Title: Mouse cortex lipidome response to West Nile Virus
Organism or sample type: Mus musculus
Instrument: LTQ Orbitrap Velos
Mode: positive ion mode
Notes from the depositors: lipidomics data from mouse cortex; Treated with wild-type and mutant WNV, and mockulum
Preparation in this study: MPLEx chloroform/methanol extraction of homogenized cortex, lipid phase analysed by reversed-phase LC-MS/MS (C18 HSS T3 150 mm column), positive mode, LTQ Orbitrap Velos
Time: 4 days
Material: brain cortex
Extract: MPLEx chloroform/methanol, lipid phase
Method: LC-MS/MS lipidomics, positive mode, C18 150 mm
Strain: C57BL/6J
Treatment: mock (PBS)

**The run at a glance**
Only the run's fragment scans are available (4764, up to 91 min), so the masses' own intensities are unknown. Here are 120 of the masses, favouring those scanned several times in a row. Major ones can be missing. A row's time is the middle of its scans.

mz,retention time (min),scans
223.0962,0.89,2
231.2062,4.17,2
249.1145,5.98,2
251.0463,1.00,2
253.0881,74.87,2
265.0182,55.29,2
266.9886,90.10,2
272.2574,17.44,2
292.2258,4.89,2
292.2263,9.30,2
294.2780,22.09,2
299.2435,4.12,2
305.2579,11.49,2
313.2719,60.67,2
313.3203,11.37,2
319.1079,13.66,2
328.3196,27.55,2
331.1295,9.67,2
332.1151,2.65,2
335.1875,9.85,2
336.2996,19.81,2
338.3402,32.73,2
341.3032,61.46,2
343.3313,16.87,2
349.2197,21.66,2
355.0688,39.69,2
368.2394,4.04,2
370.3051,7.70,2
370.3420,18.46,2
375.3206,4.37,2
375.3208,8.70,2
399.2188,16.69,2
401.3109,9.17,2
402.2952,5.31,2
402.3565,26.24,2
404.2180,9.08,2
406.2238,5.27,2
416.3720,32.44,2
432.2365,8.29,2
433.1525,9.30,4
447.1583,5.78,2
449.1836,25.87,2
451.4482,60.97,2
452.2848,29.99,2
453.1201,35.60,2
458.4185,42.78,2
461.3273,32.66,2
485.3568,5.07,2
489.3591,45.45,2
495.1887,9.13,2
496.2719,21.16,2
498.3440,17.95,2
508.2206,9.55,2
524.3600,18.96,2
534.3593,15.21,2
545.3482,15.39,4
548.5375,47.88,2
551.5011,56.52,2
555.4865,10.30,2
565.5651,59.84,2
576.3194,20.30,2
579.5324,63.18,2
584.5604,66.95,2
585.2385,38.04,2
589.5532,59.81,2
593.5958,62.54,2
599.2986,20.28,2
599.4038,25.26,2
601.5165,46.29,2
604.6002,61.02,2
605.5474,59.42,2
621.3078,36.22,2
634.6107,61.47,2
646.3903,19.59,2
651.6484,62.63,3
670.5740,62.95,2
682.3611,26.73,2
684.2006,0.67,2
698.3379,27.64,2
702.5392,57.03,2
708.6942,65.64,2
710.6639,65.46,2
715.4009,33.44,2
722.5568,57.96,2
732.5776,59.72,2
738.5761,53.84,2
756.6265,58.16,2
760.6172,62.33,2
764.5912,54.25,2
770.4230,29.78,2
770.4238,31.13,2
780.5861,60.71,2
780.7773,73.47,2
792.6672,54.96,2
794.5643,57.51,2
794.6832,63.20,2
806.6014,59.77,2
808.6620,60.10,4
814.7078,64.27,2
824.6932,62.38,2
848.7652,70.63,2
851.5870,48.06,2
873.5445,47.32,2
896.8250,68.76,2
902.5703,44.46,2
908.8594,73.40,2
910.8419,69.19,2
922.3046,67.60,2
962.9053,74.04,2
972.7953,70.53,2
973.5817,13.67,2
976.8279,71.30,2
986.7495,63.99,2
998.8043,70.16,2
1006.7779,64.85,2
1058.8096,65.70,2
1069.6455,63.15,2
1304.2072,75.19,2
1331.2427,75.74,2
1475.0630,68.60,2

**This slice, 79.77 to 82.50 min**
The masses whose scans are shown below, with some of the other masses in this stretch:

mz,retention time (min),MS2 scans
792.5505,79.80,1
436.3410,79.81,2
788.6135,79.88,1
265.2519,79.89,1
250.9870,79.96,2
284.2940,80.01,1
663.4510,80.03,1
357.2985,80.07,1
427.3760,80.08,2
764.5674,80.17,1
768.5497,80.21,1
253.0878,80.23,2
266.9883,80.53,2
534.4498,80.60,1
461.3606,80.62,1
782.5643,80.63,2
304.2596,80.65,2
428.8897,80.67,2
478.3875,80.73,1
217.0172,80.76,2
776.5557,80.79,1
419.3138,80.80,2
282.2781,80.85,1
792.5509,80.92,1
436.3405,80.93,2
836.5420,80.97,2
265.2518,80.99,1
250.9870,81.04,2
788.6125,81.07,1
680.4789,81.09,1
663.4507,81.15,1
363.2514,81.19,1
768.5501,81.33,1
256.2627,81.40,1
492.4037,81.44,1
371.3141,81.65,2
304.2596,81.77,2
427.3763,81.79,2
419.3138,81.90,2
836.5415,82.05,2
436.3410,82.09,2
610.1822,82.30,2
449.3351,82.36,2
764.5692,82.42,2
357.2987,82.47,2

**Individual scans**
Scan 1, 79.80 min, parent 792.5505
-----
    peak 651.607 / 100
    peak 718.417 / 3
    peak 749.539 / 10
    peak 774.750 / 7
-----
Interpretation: Ion formula probably C45H79NO8P+. Some main peaks are unassigned, so the spectrum may be mixed.

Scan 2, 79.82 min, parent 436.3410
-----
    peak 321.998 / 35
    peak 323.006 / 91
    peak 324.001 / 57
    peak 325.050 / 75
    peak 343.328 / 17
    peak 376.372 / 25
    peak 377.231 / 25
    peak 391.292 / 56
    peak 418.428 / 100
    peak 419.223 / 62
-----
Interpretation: Ion formula probably C26H46NO4+. A better scan would help confirm this. Some main peaks are unassigned, so the spectrum may be mixed.

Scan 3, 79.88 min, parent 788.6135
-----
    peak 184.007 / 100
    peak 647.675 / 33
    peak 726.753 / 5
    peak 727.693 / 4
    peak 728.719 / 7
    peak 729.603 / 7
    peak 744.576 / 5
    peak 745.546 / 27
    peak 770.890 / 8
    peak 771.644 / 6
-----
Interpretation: Ion formula probably C44H87NO8P+. Estimated probability 0.74. Class: Glycerophospholipids.

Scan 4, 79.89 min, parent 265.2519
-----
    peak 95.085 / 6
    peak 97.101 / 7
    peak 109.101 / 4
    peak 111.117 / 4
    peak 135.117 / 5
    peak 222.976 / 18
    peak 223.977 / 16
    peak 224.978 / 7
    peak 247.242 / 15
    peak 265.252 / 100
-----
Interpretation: Ion formula C18H33O+; adduct and structure open. Estimated probability 1.00. Class: Fatty Acyls.
Peak formulas, by exact mass: m/z 95.085 C7H11+ | m/z 97.101 C7H13+ | m/z 109.101 C8H13+ | m/z 111.117 C8H15+ | m/z 135.117 C10H15+ | m/z 247.242 C18H31+ (loss of H2O) | m/z 265.252 C18H33O+ precursor

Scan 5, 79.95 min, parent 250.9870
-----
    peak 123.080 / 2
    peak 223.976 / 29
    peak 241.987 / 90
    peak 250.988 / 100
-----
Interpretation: Reads as inorganic or metal-containing ion. Estimated probability 0.80.

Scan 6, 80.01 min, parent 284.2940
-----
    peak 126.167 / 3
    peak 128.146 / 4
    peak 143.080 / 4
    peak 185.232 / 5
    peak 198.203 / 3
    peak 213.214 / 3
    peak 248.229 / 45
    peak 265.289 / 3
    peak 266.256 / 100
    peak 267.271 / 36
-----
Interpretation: Ion formula probably C18H38NO+.

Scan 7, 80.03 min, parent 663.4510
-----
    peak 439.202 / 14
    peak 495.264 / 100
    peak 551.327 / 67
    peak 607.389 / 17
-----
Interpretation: Likely Tris(2,4-di-tert-butylphenyl)phosphate, CC(C)(C)c1ccc(OP(=O)(Oc2ccc(C(C)(C)C)cc2C(C)(C)C)Oc2ccc(C(C)(C)C)cc2C(C)(C)C)c(C(C)(C)C)c1 (C42H63O4P, [M+H]+). Estimated probability 0.80. Class: Organic phosphoric acids and derivatives.
Structure candidates for C42H63O4P [M+H]+, most likely first: 80% Tris(2,4-di-tert-butylphenyl)phosphate, CC(C)(C)c1ccc(OP(=O)(Oc2ccc(C(C)(C)C)cc2C(C)(C)C)Oc2ccc(C(C)(C)C)cc2C(C)(C)C)c(C(C)(C)C)c1 | 4% tris(3,5-ditert-butylphenyl) phosphate, CC(C)(C)c1cc(OP(=O)(Oc2cc(C(C)(C)C)cc(C(C)(C)C)c2)Oc2cc(C(C)(C)C)cc(C(C)(C)C)c2)cc(C(C)(C)C)c1 | 16% something else
Peak formulas, by exact mass: m/z 439.202 C26H32O4P+ | m/z 495.264 C30H40O4P+ | m/z 551.327 C34H48O4P+ | m/z 607.389 C38H56O4P+ (loss of C4H8)

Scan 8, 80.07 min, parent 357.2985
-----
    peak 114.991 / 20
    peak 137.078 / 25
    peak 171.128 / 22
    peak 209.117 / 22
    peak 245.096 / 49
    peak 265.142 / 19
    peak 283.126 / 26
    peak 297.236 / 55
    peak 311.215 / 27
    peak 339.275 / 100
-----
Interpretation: Ion formula probably C21H41O4+. A better scan would help confirm this. Some main peaks are unassigned, so the spectrum may be mixed.

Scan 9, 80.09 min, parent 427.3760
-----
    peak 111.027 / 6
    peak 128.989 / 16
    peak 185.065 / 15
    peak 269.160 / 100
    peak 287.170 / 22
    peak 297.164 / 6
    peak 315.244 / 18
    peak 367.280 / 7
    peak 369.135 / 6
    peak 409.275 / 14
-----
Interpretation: Ion formula C26H51O4+; adduct and structure open. A better scan would help confirm this. Some main peaks are unassigned, so the spectrum may be mixed.

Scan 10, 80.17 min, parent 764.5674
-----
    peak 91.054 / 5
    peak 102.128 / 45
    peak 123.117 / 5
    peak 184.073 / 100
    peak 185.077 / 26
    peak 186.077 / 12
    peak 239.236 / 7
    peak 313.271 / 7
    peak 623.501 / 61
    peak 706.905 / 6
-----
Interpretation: Small ions: 123.117 C9H15+, 102.128 C6H16N+, 91.054 C7H7+. No confident formula. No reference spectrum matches.

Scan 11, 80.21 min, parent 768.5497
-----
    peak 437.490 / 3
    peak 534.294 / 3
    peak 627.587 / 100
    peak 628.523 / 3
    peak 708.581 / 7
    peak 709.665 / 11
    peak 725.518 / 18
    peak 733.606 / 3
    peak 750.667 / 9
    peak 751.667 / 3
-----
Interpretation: Ion formula probably C43H79NO8P+. A better scan would help confirm this. Estimated probability 0.70.

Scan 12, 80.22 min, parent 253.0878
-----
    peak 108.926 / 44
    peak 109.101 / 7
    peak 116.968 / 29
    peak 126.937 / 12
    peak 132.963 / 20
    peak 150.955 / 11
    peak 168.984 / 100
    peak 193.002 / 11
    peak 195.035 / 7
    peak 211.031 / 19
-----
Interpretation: Small ions: 109.101 C8H13+. No confident formula. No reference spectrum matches.

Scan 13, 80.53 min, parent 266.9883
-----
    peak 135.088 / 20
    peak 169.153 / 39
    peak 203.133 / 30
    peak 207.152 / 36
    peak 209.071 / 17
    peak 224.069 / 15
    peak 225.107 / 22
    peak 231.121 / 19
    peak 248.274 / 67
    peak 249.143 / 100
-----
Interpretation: Reads as inorganic or metal-containing ion. A better scan would help confirm this. Estimated probability 0.78.

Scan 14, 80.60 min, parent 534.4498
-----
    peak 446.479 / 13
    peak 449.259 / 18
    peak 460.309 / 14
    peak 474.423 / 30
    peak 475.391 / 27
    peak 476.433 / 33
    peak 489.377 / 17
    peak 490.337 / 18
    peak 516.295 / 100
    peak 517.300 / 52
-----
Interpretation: Ion formula probably C33H60NO4+. Some main peaks are unassigned, so the spectrum may be mixed.

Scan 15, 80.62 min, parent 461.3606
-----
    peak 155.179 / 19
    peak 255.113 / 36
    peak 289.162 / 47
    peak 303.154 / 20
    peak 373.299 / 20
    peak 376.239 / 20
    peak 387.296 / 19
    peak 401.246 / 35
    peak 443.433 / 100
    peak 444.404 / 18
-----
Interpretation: Ion formula probably C29H49O4+. A better scan would help confirm this.

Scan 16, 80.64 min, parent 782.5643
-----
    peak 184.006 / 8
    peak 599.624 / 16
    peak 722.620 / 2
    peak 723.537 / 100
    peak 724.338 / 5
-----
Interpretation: Ion formula C42H82NNaO8P+; adduct and structure open. A better scan would help confirm this.

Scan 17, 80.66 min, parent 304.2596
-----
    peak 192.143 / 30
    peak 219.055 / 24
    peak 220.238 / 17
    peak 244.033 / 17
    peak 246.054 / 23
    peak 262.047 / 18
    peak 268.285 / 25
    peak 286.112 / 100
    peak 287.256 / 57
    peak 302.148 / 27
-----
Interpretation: Ion formula C18H35NNaO+; adduct and structure open. Another ion of the same compound would help confirm this.

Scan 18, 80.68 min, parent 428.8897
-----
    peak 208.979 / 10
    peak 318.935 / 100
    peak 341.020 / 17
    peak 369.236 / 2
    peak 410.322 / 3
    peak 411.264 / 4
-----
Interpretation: Ion formula C9H16Cl6O4P+; adduct and structure open. A better scan would help confirm this. Some main peaks are unassigned, so the spectrum may be mixed.

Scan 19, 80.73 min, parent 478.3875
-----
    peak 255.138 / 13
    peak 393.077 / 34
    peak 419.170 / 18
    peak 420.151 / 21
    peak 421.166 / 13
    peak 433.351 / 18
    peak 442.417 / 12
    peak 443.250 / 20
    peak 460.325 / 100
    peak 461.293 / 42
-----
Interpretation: Ion formula probably C29H52NO4+. A better scan would help confirm this.

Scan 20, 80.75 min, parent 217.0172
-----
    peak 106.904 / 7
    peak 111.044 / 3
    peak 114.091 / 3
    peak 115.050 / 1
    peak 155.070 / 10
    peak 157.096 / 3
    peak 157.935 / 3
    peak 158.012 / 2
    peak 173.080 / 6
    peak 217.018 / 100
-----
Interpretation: Small ions: 111.044 C6H7O2+. No confident formula. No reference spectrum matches.

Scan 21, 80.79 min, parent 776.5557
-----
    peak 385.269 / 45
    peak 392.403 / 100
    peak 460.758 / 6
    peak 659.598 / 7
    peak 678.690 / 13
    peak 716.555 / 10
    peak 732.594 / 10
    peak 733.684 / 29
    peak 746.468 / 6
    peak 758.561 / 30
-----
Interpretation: Ion formula probably C45H79NO7P+.

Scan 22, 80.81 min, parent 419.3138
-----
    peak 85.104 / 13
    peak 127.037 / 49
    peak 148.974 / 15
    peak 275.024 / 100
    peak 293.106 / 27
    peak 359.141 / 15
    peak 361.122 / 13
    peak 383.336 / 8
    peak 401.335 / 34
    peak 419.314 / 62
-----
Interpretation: Ion formula probably C26H43O4+. A better scan would help confirm this. Some main peaks are unassigned, so the spectrum may be mixed.

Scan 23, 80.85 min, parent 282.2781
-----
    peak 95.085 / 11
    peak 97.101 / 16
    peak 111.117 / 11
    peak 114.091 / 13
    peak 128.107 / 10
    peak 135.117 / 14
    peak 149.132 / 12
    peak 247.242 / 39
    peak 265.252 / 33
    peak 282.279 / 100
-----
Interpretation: Tentatively the lipid FA 18:1 amide (C18H35NO, [M+H]+). Estimated probability 0.53.
Peak formulas, by exact mass: m/z 95.085 C7H11+ | m/z 97.101 C7H13+ | m/z 111.117 C8H15+ | m/z 114.091 C6H12NO+ | m/z 128.107 C7H14NO+ | m/z 135.117 C10H15+ | m/z 149.132 C11H17+ | m/z 247.242 C18H31+ (loss of H2O + NH3) | m/z 265.252 C18H33O+ (loss of NH3) | m/z 282.279 C18H36NO+ precursor

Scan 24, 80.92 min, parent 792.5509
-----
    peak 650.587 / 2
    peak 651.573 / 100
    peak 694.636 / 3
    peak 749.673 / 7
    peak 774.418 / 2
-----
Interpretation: Ion formula C45H79NO8P+; adduct and structure open. Estimated probability 0.95. Class: Glycerophospholipids. A better scan would help confirm this.
Peak formulas, by exact mass: m/z 651.573 C44H75O3+

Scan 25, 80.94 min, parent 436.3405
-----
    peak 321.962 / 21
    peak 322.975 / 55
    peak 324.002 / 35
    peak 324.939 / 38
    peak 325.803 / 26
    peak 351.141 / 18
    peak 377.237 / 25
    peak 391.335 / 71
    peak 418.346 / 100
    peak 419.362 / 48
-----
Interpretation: Ion formula probably C26H46NO4+. Some main peaks are unassigned, so the spectrum may be mixed.

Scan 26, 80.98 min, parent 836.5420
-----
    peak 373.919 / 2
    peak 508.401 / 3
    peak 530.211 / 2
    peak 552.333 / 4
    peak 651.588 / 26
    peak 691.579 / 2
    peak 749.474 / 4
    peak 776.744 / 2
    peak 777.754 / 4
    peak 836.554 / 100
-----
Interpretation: Ion formula probably C46H79NO10P+. A better scan would help confirm this.

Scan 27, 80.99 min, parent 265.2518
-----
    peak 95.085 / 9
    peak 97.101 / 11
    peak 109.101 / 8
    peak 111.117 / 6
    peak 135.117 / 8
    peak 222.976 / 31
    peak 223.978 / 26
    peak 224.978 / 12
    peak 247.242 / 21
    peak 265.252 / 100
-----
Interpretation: Ion formula C18H33O+; adduct and structure open. Estimated probability 1.00. Class: Fatty Acyls.
Peak formulas, by exact mass: m/z 95.085 C7H11+ | m/z 97.101 C7H13+ | m/z 109.101 C8H13+ | m/z 111.117 C8H15+ | m/z 135.117 C10H15+ | m/z 247.242 C18H31+ (loss of H2O) | m/z 265.252 C18H33O+ precursor

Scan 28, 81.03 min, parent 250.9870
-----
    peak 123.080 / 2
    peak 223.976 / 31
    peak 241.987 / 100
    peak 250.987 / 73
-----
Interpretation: Reads as inorganic or metal-containing ion. Estimated probability 0.80.

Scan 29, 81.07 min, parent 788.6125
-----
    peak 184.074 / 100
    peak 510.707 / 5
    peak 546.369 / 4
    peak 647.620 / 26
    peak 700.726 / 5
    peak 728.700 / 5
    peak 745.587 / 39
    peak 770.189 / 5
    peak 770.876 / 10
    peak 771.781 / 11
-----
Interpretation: Lipid: PC 36:1 (C44H86NO8P, [M+H]+). Sum composition; the individual chains are not resolved.
Peak formulas, by exact mass: m/z 184.074 C5H15NO4P+

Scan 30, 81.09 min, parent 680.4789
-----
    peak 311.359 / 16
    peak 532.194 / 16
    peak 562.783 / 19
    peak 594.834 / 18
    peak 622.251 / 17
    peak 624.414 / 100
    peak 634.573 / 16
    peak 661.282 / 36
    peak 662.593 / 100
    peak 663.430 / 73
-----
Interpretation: Ion formula probably C42H67NO4P+. Another ion of the same compound would help confirm this.

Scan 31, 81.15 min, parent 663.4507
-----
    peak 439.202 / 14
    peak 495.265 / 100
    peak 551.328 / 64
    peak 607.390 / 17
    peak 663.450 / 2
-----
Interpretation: Likely Tris(2,4-di-tert-butylphenyl)phosphate, CC(C)(C)c1ccc(OP(=O)(Oc2ccc(C(C)(C)C)cc2C(C)(C)C)Oc2ccc(C(C)(C)C)cc2C(C)(C)C)c(C(C)(C)C)c1 (C42H63O4P, [M+H]+). Estimated probability 0.80. Class: Organic phosphoric acids and derivatives.
Structure candidates for C42H63O4P [M+H]+, most likely first: 80% Tris(2,4-di-tert-butylphenyl)phosphate, CC(C)(C)c1ccc(OP(=O)(Oc2ccc(C(C)(C)C)cc2C(C)(C)C)Oc2ccc(C(C)(C)C)cc2C(C)(C)C)c(C(C)(C)C)c1 | 4% tris(3,5-ditert-butylphenyl) phosphate, CC(C)(C)c1cc(OP(=O)(Oc2cc(C(C)(C)C)cc(C(C)(C)C)c2)Oc2cc(C(C)(C)C)cc(C(C)(C)C)c2)cc(C(C)(C)C)c1 | 16% something else
Peak formulas, by exact mass: m/z 439.202 C26H32O4P+ | m/z 495.265 C30H40O4P+ | m/z 551.328 C34H48O4P+ | m/z 607.390 C38H56O4P+ (loss of C4H8) | m/z 663.450 C42H64O4P+ precursor

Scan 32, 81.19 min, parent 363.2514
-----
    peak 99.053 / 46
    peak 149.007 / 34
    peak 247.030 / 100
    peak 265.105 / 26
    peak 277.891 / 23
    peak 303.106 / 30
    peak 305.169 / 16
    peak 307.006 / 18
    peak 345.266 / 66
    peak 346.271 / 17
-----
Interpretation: Ion formula probably C22H35O4+. A better scan would help confirm this. Some main peaks are unassigned, so the spectrum may be mixed.

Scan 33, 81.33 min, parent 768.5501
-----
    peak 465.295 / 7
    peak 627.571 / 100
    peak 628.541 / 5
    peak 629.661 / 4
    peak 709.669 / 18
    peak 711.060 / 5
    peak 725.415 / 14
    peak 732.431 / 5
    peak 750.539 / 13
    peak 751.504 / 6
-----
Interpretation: Ion formula probably C43H79NO8P+. Estimated probability 0.53.
Peak formulas, by exact mass: m/z 465.295 C23H46O7P+ | m/z 627.571 C42H75O3+ | m/z 628.541 C37H75NO4P+ | m/z 750.539 C43H77NO7P+ (loss of H2O)

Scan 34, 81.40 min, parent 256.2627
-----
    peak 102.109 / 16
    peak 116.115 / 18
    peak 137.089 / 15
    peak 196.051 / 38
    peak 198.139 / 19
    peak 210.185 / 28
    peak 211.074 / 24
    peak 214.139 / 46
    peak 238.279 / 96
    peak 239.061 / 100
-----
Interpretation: Ion formula probably C16H34NO+. A better scan would help confirm this.

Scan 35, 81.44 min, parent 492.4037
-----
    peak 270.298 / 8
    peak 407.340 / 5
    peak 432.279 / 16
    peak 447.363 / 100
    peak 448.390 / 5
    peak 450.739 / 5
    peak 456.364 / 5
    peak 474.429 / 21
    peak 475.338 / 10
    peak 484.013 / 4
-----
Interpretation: Ion formula probably C30H54NO4+. A better scan would help confirm this. Some main peaks are unassigned, so the spectrum may be mixed.

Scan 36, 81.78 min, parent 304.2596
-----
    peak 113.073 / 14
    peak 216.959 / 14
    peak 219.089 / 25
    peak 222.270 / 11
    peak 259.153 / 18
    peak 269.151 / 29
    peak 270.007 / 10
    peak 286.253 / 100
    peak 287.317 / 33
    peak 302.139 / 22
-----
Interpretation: Ion formula C18H35NNaO+; adduct and structure open. Another ion of the same compound would help confirm this.

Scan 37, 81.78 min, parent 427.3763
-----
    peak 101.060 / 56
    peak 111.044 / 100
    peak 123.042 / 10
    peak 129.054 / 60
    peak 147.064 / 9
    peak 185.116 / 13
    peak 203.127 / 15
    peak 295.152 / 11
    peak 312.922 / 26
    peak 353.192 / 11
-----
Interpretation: Likely formula C26H50O4 ([M+H]+, ion C26H51O4+). Estimated probability 0.93. Class: Fatty Acyls.
Structure candidates for C26H50O4 [M+H]+, most likely first: 21% bis(8-methylnonyl) hexanedioate, CC(C)CCCCCCCOC(=O)CCCCC(=O)OCCCCCCCC(C)C | 8% didecyl hexanedioate, CCCCCCCCCCOC(=O)CCCCC(=O)OCCCCCCCCCC | 3% bis(5-methyl-2-propan-2-ylhexyl) hexanedioate, CC(C)CCC(COC(=O)CCCCC(=O)OCC(CCC(C)C)C(C)C)C(C)C | 68% something else
Peak formulas, by exact mass: m/z 101.060 C5H9O2+ | m/z 111.044 C6H7O2+ | m/z 129.054 C6H9O3+ | m/z 147.064 C6H11O4+ | m/z 203.127 C10H19O4+

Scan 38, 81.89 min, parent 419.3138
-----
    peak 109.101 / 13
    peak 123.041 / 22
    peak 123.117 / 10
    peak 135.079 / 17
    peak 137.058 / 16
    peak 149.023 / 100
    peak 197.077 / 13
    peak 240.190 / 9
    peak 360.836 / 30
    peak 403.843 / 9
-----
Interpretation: Likely formula C26H42O4 ([M+H]+, ion C26H43O4+). Estimated probability 0.87. Class: Benzene and substituted derivatives.
Peak formulas, by exact mass: m/z 109.101 C8H13+ | m/z 123.117 C9H15+ | m/z 135.079 C9H11O+ | m/z 149.023 C8H5O3+

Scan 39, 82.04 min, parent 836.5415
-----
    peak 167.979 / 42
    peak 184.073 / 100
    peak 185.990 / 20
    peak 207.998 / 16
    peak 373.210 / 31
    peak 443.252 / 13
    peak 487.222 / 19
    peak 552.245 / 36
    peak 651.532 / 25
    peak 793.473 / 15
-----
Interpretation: Ion formula probably C46H79NO10P+. Estimated probability 0.55.
Peak formulas, by exact mass: m/z 184.073 C5H15NO4P+ | m/z 373.210 C18H31NO7+• | m/z 552.245 C28H41O9P+•

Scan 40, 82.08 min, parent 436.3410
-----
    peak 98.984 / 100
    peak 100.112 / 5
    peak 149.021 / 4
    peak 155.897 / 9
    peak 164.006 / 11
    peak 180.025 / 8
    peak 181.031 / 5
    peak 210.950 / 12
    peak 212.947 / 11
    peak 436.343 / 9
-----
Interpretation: Ion formula probably C26H46NO4+. A better scan would help confirm this. Some main peaks are unassigned, so the spectrum may be mixed.

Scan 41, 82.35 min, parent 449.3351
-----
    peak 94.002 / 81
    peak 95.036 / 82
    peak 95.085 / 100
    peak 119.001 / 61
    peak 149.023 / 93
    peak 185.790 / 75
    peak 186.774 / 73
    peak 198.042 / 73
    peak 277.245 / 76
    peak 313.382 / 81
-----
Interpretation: [M+NH4]+ of C26H41NO4; a weak lead is 4-(octadecanoylcarbamoyl)benzoic acid, CCCCCCCCCCCCCCCCCC(=O)NC(=O)c1ccc(C(=O)O)cc1 or something close to it.

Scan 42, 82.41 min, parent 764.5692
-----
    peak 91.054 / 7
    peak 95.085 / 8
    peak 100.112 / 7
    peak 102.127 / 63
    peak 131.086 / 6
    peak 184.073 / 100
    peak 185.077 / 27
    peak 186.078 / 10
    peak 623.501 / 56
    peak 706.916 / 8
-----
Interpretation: Small ions: 131.086 C10H11+, 102.127 C6H16N+, 100.112 C6H14N+, 95.085 C7H11+, 91.054 C7H7+. No confident formula. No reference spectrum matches.

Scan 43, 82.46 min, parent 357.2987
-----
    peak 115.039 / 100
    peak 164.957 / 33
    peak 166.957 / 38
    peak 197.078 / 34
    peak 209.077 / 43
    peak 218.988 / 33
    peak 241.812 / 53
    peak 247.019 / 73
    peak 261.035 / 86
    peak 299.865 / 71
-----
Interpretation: Likely formula C21H40O4 ([M+H]+, ion C21H41O4+). Some main peaks are unassigned, so the spectrum may be mixed.

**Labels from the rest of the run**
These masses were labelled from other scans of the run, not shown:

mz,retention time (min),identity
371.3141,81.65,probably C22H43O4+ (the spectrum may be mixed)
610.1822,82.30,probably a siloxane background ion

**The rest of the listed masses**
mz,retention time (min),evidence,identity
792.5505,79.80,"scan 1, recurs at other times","tentatively C45H79NO8P+ (the spectrum may be mixed) (perhaps background, or a peak's tail)"
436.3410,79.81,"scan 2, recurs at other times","tentatively C26H46NO4+ (the spectrum may be mixed) (perhaps background, or a peak's tail)"
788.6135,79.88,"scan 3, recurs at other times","tentatively C44H87NO8P+ (perhaps background, or a peak's tail)"
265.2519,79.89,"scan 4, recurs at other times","C18H33O+ (perhaps background, or a peak's tail)"
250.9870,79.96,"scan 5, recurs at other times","probably an inorganic or metal-containing ion (perhaps background, or a peak's tail)"
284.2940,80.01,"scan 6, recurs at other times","tentatively C18H38NO+ (perhaps background, or a peak's tail)"
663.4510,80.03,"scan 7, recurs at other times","likely Tris(2,4-di-tert-butylphenyl)phosphate, C42H63O4P [M+H]+, usually a lab contaminant (perhaps background, or a peak's tail)"
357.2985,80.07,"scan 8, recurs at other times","tentatively C21H41O4+ (the spectrum may be mixed) (perhaps background, or a peak's tail)"
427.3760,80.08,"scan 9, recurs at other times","probably C26H51O4+ (the spectrum may be mixed) (perhaps background, or a peak's tail)"
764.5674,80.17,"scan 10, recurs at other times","not assigned (perhaps background, or a peak's tail)"
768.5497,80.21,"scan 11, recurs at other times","tentatively C43H79NO8P+ (perhaps background, or a peak's tail)"
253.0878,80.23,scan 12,not assigned
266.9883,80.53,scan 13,probably an inorganic or metal-containing ion
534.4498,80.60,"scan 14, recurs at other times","tentatively C33H60NO4+ (the spectrum may be mixed) (perhaps background, or a peak's tail)"
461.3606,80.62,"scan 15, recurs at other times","tentatively C29H49O4+ (perhaps background, or a peak's tail)"
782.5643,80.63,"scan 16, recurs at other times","probably C42H82NNaO8P+ (perhaps background, or a peak's tail)"
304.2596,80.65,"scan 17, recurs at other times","probably C18H35NNaO+ (perhaps background, or a peak's tail)"
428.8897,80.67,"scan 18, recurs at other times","probably C9H16Cl6O4P+ (the spectrum may be mixed) (perhaps background, or a peak's tail)"
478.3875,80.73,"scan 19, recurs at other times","tentatively C29H52NO4+ (perhaps background, or a peak's tail)"
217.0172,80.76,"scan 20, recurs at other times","not assigned (perhaps background, or a peak's tail)"
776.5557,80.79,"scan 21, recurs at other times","tentatively C45H79NO7P+ (perhaps background, or a peak's tail)"
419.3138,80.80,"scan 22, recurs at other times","tentatively C26H43O4+ (the spectrum may be mixed) (perhaps background, or a peak's tail)"
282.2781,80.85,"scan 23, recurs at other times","tentatively FA 18:1 amide, C18H35NO [M+H]+, usually a lab contaminant (perhaps background, or a peak's tail)"
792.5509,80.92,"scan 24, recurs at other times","probably C45H79NO8P+ (perhaps background, or a peak's tail)"
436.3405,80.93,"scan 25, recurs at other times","tentatively C26H46NO4+ (the spectrum may be mixed) (perhaps background, or a peak's tail)"
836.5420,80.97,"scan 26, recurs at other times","tentatively C46H79NO10P+ (perhaps background, or a peak's tail)"
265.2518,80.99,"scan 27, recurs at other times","C18H33O+ (perhaps background, or a peak's tail)"
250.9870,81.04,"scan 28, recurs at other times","probably an inorganic or metal-containing ion (perhaps background, or a peak's tail)"
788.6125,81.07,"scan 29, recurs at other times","PC 36:1, C44H86NO8P [M+H]+ (perhaps background, or a peak's tail)"
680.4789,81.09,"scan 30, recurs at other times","tentatively C42H67NO4P+ (perhaps background, or a peak's tail)"
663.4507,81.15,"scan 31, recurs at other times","likely Tris(2,4-di-tert-butylphenyl)phosphate, C42H63O4P [M+H]+, usually a lab contaminant (perhaps background, or a peak's tail)"
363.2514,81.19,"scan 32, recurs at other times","tentatively C22H35O4+ (the spectrum may be mixed) (perhaps background, or a peak's tail)"
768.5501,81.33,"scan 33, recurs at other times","tentatively C43H79NO8P+ (perhaps background, or a peak's tail)"
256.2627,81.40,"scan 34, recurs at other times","tentatively C16H34NO+ (perhaps background, or a peak's tail)"
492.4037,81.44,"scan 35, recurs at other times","tentatively C30H54NO4+ (the spectrum may be mixed) (perhaps background, or a peak's tail)"
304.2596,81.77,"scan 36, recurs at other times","probably C18H35NNaO+ (perhaps background, or a peak's tail)"
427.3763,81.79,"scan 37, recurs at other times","probably C26H50O4 [M+H]+ (perhaps background, or a peak's tail)"
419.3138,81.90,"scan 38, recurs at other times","probably C26H42O4 [M+H]+ (perhaps background, or a peak's tail)"
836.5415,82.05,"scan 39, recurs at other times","tentatively C46H79NO10P+ (perhaps background, or a peak's tail)"
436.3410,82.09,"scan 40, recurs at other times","tentatively C26H46NO4+ (the spectrum may be mixed) (perhaps background, or a peak's tail)"
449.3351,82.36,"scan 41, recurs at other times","tentatively 4-(octadecanoylcarbamoyl)benzoic acid or an isomer, C26H41NO4 [M+NH4]+ (perhaps background, or a peak's tail)"
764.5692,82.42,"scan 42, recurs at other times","not assigned (perhaps background, or a peak's tail)"
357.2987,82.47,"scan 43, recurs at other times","probably C21H40O4 [M+H]+ (the spectrum may be mixed) (perhaps background, or a peak's tail)"